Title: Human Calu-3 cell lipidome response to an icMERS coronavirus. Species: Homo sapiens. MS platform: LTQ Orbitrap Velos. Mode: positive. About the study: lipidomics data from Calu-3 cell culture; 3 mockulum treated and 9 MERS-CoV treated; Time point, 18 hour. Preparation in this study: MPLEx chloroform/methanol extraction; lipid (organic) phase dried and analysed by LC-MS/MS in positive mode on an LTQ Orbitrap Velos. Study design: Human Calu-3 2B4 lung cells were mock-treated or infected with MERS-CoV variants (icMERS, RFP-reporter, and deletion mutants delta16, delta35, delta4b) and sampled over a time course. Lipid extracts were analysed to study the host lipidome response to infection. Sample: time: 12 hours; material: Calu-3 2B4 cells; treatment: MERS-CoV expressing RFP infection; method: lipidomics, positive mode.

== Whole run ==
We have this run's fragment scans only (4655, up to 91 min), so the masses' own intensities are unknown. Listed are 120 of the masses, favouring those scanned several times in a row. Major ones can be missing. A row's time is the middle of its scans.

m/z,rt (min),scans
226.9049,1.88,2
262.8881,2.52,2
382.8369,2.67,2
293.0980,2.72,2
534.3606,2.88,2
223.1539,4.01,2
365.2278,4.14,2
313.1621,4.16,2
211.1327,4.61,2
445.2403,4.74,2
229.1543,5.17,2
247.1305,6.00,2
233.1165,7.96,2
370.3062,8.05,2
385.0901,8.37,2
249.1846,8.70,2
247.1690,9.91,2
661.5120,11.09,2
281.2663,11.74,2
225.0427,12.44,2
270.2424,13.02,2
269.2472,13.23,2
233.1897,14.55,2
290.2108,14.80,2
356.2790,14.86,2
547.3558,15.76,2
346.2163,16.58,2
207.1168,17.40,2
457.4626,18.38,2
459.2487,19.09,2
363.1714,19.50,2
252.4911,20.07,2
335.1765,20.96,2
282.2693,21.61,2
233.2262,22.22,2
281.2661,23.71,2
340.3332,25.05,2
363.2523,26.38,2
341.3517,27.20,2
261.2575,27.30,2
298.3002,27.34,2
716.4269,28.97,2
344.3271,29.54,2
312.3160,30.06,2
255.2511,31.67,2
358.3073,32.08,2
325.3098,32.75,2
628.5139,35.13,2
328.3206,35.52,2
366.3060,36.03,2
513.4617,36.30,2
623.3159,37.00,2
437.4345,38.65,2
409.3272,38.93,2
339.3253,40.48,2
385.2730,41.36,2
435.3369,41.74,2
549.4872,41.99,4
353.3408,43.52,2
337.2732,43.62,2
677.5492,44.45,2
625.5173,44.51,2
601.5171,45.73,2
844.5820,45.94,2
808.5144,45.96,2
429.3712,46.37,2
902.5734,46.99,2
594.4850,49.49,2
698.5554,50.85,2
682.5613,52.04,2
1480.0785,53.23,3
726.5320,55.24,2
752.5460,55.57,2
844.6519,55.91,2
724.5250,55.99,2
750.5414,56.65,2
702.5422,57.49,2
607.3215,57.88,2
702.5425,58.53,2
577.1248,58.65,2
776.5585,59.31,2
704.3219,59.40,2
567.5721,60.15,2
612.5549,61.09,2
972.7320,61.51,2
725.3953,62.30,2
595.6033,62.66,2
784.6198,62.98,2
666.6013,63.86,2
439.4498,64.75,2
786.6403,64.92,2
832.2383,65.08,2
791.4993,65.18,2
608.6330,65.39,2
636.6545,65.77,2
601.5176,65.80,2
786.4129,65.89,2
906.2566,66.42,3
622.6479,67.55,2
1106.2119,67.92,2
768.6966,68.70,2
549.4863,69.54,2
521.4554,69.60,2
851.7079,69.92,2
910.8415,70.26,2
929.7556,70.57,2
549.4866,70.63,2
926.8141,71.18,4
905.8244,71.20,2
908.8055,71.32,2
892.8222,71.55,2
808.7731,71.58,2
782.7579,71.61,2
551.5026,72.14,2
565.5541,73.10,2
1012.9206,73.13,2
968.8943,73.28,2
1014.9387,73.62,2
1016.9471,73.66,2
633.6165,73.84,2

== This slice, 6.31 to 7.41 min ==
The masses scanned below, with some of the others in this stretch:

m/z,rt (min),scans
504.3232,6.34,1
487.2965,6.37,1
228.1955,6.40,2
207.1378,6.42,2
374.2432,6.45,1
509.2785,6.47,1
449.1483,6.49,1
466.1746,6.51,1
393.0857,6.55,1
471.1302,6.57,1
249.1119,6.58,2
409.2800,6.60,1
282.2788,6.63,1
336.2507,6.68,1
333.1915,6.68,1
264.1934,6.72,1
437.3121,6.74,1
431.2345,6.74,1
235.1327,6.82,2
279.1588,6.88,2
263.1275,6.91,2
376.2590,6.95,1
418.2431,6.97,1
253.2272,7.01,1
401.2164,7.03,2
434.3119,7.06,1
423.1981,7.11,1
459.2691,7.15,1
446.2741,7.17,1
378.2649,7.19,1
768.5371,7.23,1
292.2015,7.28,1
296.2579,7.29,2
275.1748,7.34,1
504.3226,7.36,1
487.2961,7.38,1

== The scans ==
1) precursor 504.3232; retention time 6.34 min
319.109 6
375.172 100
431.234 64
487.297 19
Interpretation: Tentative composition C29H47NO4P+.
Ranked candidates for C29H43O4P [M+NH4]+:
  CC(C)(C)c1cc2c(c(C(C)(C)C)c1)OP(=O)(O)Oc1c(cc(C(C)(C)C)cc1C(C)(C)C)C2 (47%)
  something else (53%)
Fragment ions:
  319.109 C17H20O4P+
  375.172 C21H28O4P+
  431.234 C25H36O4P+ (loss of C4H11N)
  487.297 C29H44O4P+ (loss of NH3)

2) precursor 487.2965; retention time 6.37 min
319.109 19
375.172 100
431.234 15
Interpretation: Tentatively CC(C)(C)c1cc2c(c(C(C)(C)C)c1)OP(=O)(O)Oc1c(cc(C(C)(C)C)cc1C(C)(C)C)C2 (C29H43O4P, [M+H]+). Likely class: Organic phosphoric acids and derivatives.
Ranked candidates for C29H43O4P [M+H]+:
  CC(C)(C)c1cc2c(c(C(C)(C)C)c1)OP(=O)(O)Oc1c(cc(C(C)(C)C)cc1C(C)(C)C)C2 (54%)
  CC(C)(C)c1ccc2c(C(C)(C)C)c1Cc1c(C(C)(C)C)ccc(c1C(C)(C)C)OP(=O)(O)O2 (4%)
  COP1(=O)Oc2c(cc(C(C)(C)C)cc2C(C)(C)C)-c2cc(C(C)(C)C)cc(C(C)(C)C)c2O1 (4%)
  CC(C)(C)c1cc2c(c(C(C)(C)C)c1)Cc1c(cc(C(C)(C)C)cc1C(C)(C)C)OP(=O)(O)O2 (4%)
  something else (34%)
Fragment ions:
  319.109 C17H20O4P+
  375.172 C21H28O4P+
  431.234 C25H36O4P+ (loss of C4H8)

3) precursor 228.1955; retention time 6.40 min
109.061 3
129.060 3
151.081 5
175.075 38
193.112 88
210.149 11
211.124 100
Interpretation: Tentative composition C13H26NO2+. This scan alone may not settle the call. Some main peaks are unassigned, so the spectrum may be mixed.

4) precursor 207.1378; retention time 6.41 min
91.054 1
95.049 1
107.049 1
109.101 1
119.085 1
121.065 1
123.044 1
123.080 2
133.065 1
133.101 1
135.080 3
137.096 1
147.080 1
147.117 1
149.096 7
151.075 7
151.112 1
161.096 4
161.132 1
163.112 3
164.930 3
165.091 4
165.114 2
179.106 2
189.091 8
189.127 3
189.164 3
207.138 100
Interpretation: Ion formula C13H19O2+; adduct and structure open.
Fragment ions:
  91.054 C7H7+
  95.049 C6H7O+
  107.049 C7H7O+
  109.101 C8H13+ (loss of C5H6O2)
  119.085 C9H11+ (loss of C4H8O2)
  121.065 C8H9O+ (loss of C5H10O)
  123.044 C7H7O2+ (loss of C6H12)
  123.080 C8H11O+ (loss of C5H8O)
  133.065 C9H9O+ (loss of C4H10O)
  133.101 C10H13+ (loss of C3H6O2)
  135.080 C9H11O+ (loss of C4H8O)
  137.096 C9H13O+ (loss of C4H6O)
  147.080 C10H11O+ (loss of C3H8O)
  147.117 C11H15+ (loss of C2H4O2)
  149.096 C10H13O+ (loss of C3H6O)
  151.075 C9H11O2+ (loss of C4H8)
  151.112 C10H15O+ (loss of C3H4O)
  161.096 C11H13O+ (loss of C2H6O)
  161.132 C12H17+ (loss of CH2O2)
  163.112 C11H15O+ (loss of C2H4O)
  165.091 C10H13O2+ (loss of C3H6)
  179.106 C11H15O2+ (loss of C2H4)
  189.127 C13H17O+ (loss of H2O)
  207.138 precursor

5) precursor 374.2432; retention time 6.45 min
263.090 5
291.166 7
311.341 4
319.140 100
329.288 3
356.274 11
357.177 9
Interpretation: Tentative composition C21H32N3O3+. This ion alone may not settle the call. Some main peaks are unassigned, so the spectrum may be mixed.

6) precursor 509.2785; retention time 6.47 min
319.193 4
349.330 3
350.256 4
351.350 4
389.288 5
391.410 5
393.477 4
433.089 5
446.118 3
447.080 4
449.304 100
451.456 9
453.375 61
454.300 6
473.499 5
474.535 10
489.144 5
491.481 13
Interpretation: Ion formula C29H43NaO4P+; adduct and structure open. This ion alone may not settle the call.

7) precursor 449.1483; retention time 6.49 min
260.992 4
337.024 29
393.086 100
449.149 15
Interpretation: Tentative composition C19H31O8P2+. This scan alone may not settle the call.
Ranked candidates for C19H30O8P2 [M+H]+:
  CC(C)(C)c1ccc(OP2(=O)OCC3(COP(=O)(O)OC3)CO2)c(C(C)(C)C)c1 (32%)
  something else (68%)
Fragment ions:
  260.992 C5H11O8P2+
  337.024 C11H15O8P2+
  393.086 C15H23O8P2+ (loss of C4H8)
  449.149 precursor

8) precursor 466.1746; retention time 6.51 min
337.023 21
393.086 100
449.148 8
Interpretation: No formula scored well. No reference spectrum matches.

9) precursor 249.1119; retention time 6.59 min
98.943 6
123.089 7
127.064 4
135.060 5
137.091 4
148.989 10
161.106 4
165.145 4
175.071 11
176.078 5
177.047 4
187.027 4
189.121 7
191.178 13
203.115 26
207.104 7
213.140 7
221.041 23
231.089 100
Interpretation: Ion formula C14H17O4+; adduct and structure open. This scan alone may not settle the call. Some main peaks are unassigned, so the spectrum may be mixed.

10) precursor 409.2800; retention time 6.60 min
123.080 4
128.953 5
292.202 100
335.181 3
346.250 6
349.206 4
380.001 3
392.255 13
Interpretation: Tentative composition C21H37N4O4+.
Ranked candidates for C21H36N4O4 [M+H]+:
  CCCCCCCCCC(=O)NC(Cc1cnc[nH]1)C(=O)NC(C(=O)O)C(C)C (in silico) (13%)
  something else (87%)
Fragment ions:
  123.080 C8H11O+
  292.202 C16H26N3O2+
  346.250 C20H32N3O2+ (loss of CH5NO2)
  392.255 C21H34N3O4+ (loss of NH3)

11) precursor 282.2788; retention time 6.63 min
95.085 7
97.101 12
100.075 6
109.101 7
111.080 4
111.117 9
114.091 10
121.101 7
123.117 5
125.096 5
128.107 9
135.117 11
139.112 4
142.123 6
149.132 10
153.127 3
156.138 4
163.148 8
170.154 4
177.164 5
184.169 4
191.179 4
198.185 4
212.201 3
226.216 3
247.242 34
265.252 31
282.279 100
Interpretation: A weak lead: FA 18:1 amide, C18H35NO, [M+H]+.
Fragment ions:
  95.085 C7H11+
  97.101 C7H13+
  100.075 C5H10NO+
  109.101 C8H13+
  111.080 C7H11O+
  111.117 C8H15+
  114.091 C6H12NO+
  121.101 C9H13+
  123.117 C9H15+
  125.096 C8H13O+
  128.107 C7H14NO+
  135.117 C10H15+
  139.112 C9H15O+
  142.123 C8H16NO+
  149.132 C11H17+
  153.127 C10H17O+
  156.138 C9H18NO+
  170.154 C10H20NO+
  184.169 C11H22NO+ (loss of C7H14)
  198.185 C12H24NO+ (loss of C6H12)
  212.201 C13H26NO+ (loss of C5H10)
  226.216 C14H28NO+ (loss of C4H8)
  247.242 C18H31+ (loss of H2O + NH3)
  265.252 C18H33O+ (loss of NH3)
  282.279 precursor

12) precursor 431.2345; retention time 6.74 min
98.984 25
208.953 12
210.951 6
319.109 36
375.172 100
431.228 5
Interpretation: Neutral losses: C4H8 to 375.172. Tentative formulas, best first: C25H36O4P+ 0.11. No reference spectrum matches.

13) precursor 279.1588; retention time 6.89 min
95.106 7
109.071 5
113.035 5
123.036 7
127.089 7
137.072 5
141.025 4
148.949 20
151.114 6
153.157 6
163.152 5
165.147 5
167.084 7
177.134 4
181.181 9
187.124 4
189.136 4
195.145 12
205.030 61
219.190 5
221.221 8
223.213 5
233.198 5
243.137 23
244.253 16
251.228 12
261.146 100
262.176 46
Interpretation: C16H23O4+; most likely C16H22O4 as [M+H]+. No structure assigned. Some main peaks are unassigned, so the spectrum may be mixed.

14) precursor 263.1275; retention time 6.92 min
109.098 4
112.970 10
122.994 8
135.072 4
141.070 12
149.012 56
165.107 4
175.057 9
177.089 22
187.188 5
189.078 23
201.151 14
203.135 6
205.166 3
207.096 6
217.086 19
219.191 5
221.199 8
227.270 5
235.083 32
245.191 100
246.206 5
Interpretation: Ion formula C15H19O4+; adduct and structure open. This scan alone may not settle the call. Some main peaks are unassigned, so the spectrum may be mixed.

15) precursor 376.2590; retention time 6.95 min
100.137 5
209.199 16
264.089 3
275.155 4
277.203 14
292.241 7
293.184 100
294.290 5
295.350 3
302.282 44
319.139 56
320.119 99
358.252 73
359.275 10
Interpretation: Tentative composition C21H34N3O3+. This scan alone may not settle the call.

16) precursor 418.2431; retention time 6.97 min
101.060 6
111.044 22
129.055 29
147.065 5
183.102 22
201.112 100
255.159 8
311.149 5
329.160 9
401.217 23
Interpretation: Level 3: C20H32O8 | [M+NH4]+ | (AA-BD)2 cylic or isomer | O=C1CCCCC(=O)OCCCCOC(=O)CCCCC(=O)OCCCCO1.
Fragment ions:
  101.060 C5H9O2+
  111.044 C6H7O2+
  129.055 C6H9O3+
  147.065 C6H11O4+
  183.102 C10H15O3+
  201.112 C10H17O4+
  255.159 C14H23O4+
  401.217 C20H33O8+ (loss of NH3)

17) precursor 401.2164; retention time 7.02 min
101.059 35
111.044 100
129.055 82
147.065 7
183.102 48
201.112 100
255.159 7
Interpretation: Comes out with scan 16, and together they fit one molecule, C20H32O8, as [M+NH4]+ there and [M+H]+ here. That would make the ion C20H33O8+.
Fragment ions:
  101.059 C5H9O2+
  111.044 C6H7O2+
  129.055 C6H9O3+
  147.065 C6H11O4+
  183.102 C10H15O3+
  201.112 C10H17O4+
  255.159 C14H23O4+

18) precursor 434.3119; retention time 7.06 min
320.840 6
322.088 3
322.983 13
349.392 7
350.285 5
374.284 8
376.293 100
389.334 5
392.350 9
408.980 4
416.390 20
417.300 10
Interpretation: Tentative composition C23H40N5O3+. This scan alone may not settle the call.

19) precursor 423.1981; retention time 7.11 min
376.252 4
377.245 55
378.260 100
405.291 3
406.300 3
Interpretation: Ion formula C20H32NaO8+; adduct and structure open. This ion alone may not settle the call. Some main peaks are unassigned, so the spectrum may be mixed.

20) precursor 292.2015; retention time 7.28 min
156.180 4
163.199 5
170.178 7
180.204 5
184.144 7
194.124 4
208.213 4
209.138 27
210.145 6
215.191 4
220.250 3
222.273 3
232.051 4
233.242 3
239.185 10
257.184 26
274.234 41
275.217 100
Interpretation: Ion formula C16H26N3O2+; adduct and structure open. This scan alone may not settle the call. Some main peaks are unassigned, so the spectrum may be mixed.

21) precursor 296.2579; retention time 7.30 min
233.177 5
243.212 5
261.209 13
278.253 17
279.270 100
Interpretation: Tentative composition C18H34NO2+. Some main peaks are unassigned, so the spectrum may be mixed.

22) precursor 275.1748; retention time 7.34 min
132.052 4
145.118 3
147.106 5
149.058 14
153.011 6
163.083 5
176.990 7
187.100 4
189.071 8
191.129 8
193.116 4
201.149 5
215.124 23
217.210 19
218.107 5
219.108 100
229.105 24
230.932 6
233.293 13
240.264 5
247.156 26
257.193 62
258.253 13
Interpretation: Tentative composition C16H23N2O2+. Some main peaks are unassigned, so the spectrum may be mixed.

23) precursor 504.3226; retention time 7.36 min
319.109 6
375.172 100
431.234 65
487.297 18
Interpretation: Tentative composition C29H47NO4P+.
Ranked candidates for C29H43O4P [M+NH4]+:
  CC(C)(C)c1cc2c(c(C(C)(C)C)c1)OP(=O)(O)Oc1c(cc(C(C)(C)C)cc1C(C)(C)C)C2 (47%)
  something else (53%)
Fragment ions:
  319.109 C17H20O4P+
  375.172 C21H28O4P+
  431.234 C25H36O4P+ (loss of C4H11N)
  487.297 C29H44O4P+ (loss of NH3)

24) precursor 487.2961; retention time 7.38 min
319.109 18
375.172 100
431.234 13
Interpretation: Tentatively CC(C)(C)c1cc2c(c(C(C)(C)C)c1)OP(=O)(O)Oc1c(cc(C(C)(C)C)cc1C(C)(C)C)C2 (C29H43O4P, [M+H]+). Likely class: Organic phosphoric acids and derivatives.
Ranked candidates for C29H43O4P [M+H]+:
  CC(C)(C)c1cc2c(c(C(C)(C)C)c1)OP(=O)(O)Oc1c(cc(C(C)(C)C)cc1C(C)(C)C)C2 (54%)
  CC(C)(C)c1ccc2c(C(C)(C)C)c1Cc1c(C(C)(C)C)ccc(c1C(C)(C)C)OP(=O)(O)O2 (4%)
  COP1(=O)Oc2c(cc(C(C)(C)C)cc2C(C)(C)C)-c2cc(C(C)(C)C)cc(C(C)(C)C)c2O1 (4%)
  CC(C)(C)c1cc2c(c(C(C)(C)C)c1)Cc1c(cc(C(C)(C)C)cc1C(C)(C)C)OP(=O)(O)O2 (4%)
  something else (34%)
Fragment ions:
  319.109 C17H20O4P+
  375.172 C21H28O4P+
  431.234 C25H36O4P+ (loss of C4H8)

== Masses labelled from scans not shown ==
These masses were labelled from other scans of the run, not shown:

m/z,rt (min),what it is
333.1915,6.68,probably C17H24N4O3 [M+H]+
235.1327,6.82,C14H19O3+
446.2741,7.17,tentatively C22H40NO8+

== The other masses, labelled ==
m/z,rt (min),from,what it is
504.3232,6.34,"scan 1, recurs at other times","tentatively C29H47NO4P+ (perhaps background, or a peak's tail)"
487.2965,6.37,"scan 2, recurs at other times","tentatively CC(C)(C)c1cc2c(c(C(C)(C)C)c1)OP(=O)(O)Oc1c(cc(C(C)(C)C)cc1C(C)(C)C)C2, C29H43O4P [M+H]+, usually a lab contaminant (perhaps background, or a peak's tail)"
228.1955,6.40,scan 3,tentatively C13H26NO2+ (the spectrum may be mixed)
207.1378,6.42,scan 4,C13H19O2+
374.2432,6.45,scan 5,tentatively C21H32N3O3+ (the spectrum may be mixed)
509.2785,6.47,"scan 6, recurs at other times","probably C29H43NaO4P+ (perhaps background, or a peak's tail)"
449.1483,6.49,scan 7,tentatively C19H31O8P2+
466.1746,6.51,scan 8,unlabelled
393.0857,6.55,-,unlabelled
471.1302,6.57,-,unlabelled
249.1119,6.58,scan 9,probably C14H17O4+ (the spectrum may be mixed)
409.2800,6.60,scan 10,tentatively C21H37N4O4+
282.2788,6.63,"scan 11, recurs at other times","tentatively FA 18:1 amide, C18H35NO [M+H]+, usually a lab contaminant (perhaps background, or a peak's tail)"
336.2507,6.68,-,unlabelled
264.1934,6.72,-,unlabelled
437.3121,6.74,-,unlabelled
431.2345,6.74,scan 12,unlabelled
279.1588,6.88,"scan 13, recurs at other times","probably C16H22O4 [M+H]+ (the spectrum may be mixed) (perhaps background, or a peak's tail)"
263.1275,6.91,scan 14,probably C15H19O4+ (the spectrum may be mixed)
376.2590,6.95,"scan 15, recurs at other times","tentatively C21H34N3O3+ (perhaps background, or a peak's tail)"
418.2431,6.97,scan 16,"tentatively (AA-BD)2 cylic or an isomer, C20H32O8 [M+NH4]+, usually a lab contaminant"
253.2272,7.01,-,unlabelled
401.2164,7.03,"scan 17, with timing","probably [M+H]+ of the molecule that gives 418.2431 (tentatively (AA-BD)2 cylic or an isomer), usually a lab contaminant"
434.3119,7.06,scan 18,tentatively C23H40N5O3+
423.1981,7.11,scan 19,probably C20H32NaO8+ (the spectrum may be mixed)
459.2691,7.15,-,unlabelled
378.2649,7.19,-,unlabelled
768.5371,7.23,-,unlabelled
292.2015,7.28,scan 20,probably C16H26N3O2+ (the spectrum may be mixed)
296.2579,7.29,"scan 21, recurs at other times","tentatively C18H34NO2+ (the spectrum may be mixed) (perhaps background, or a peak's tail)"
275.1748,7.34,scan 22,tentatively C16H23N2O2+ (the spectrum may be mixed)
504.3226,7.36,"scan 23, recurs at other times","tentatively C29H47NO4P+ (perhaps background, or a peak's tail)"
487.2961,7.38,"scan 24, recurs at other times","tentatively CC(C)(C)c1cc2c(c(C(C)(C)C)c1)OP(=O)(O)Oc1c(cc(C(C)(C)C)cc1C(C)(C)C)C2, C29H43O4P [M+H]+, usually a lab contaminant (perhaps background, or a peak's tail)"

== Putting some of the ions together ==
- At 6.97 min, 2 masses probably come from one molecule, tentatively (AA-BD)2 cylic or an isomer (C20H32O8), usually a lab contaminant: 418.2431 [M+NH4]+ and 401.2164 [M+H]+.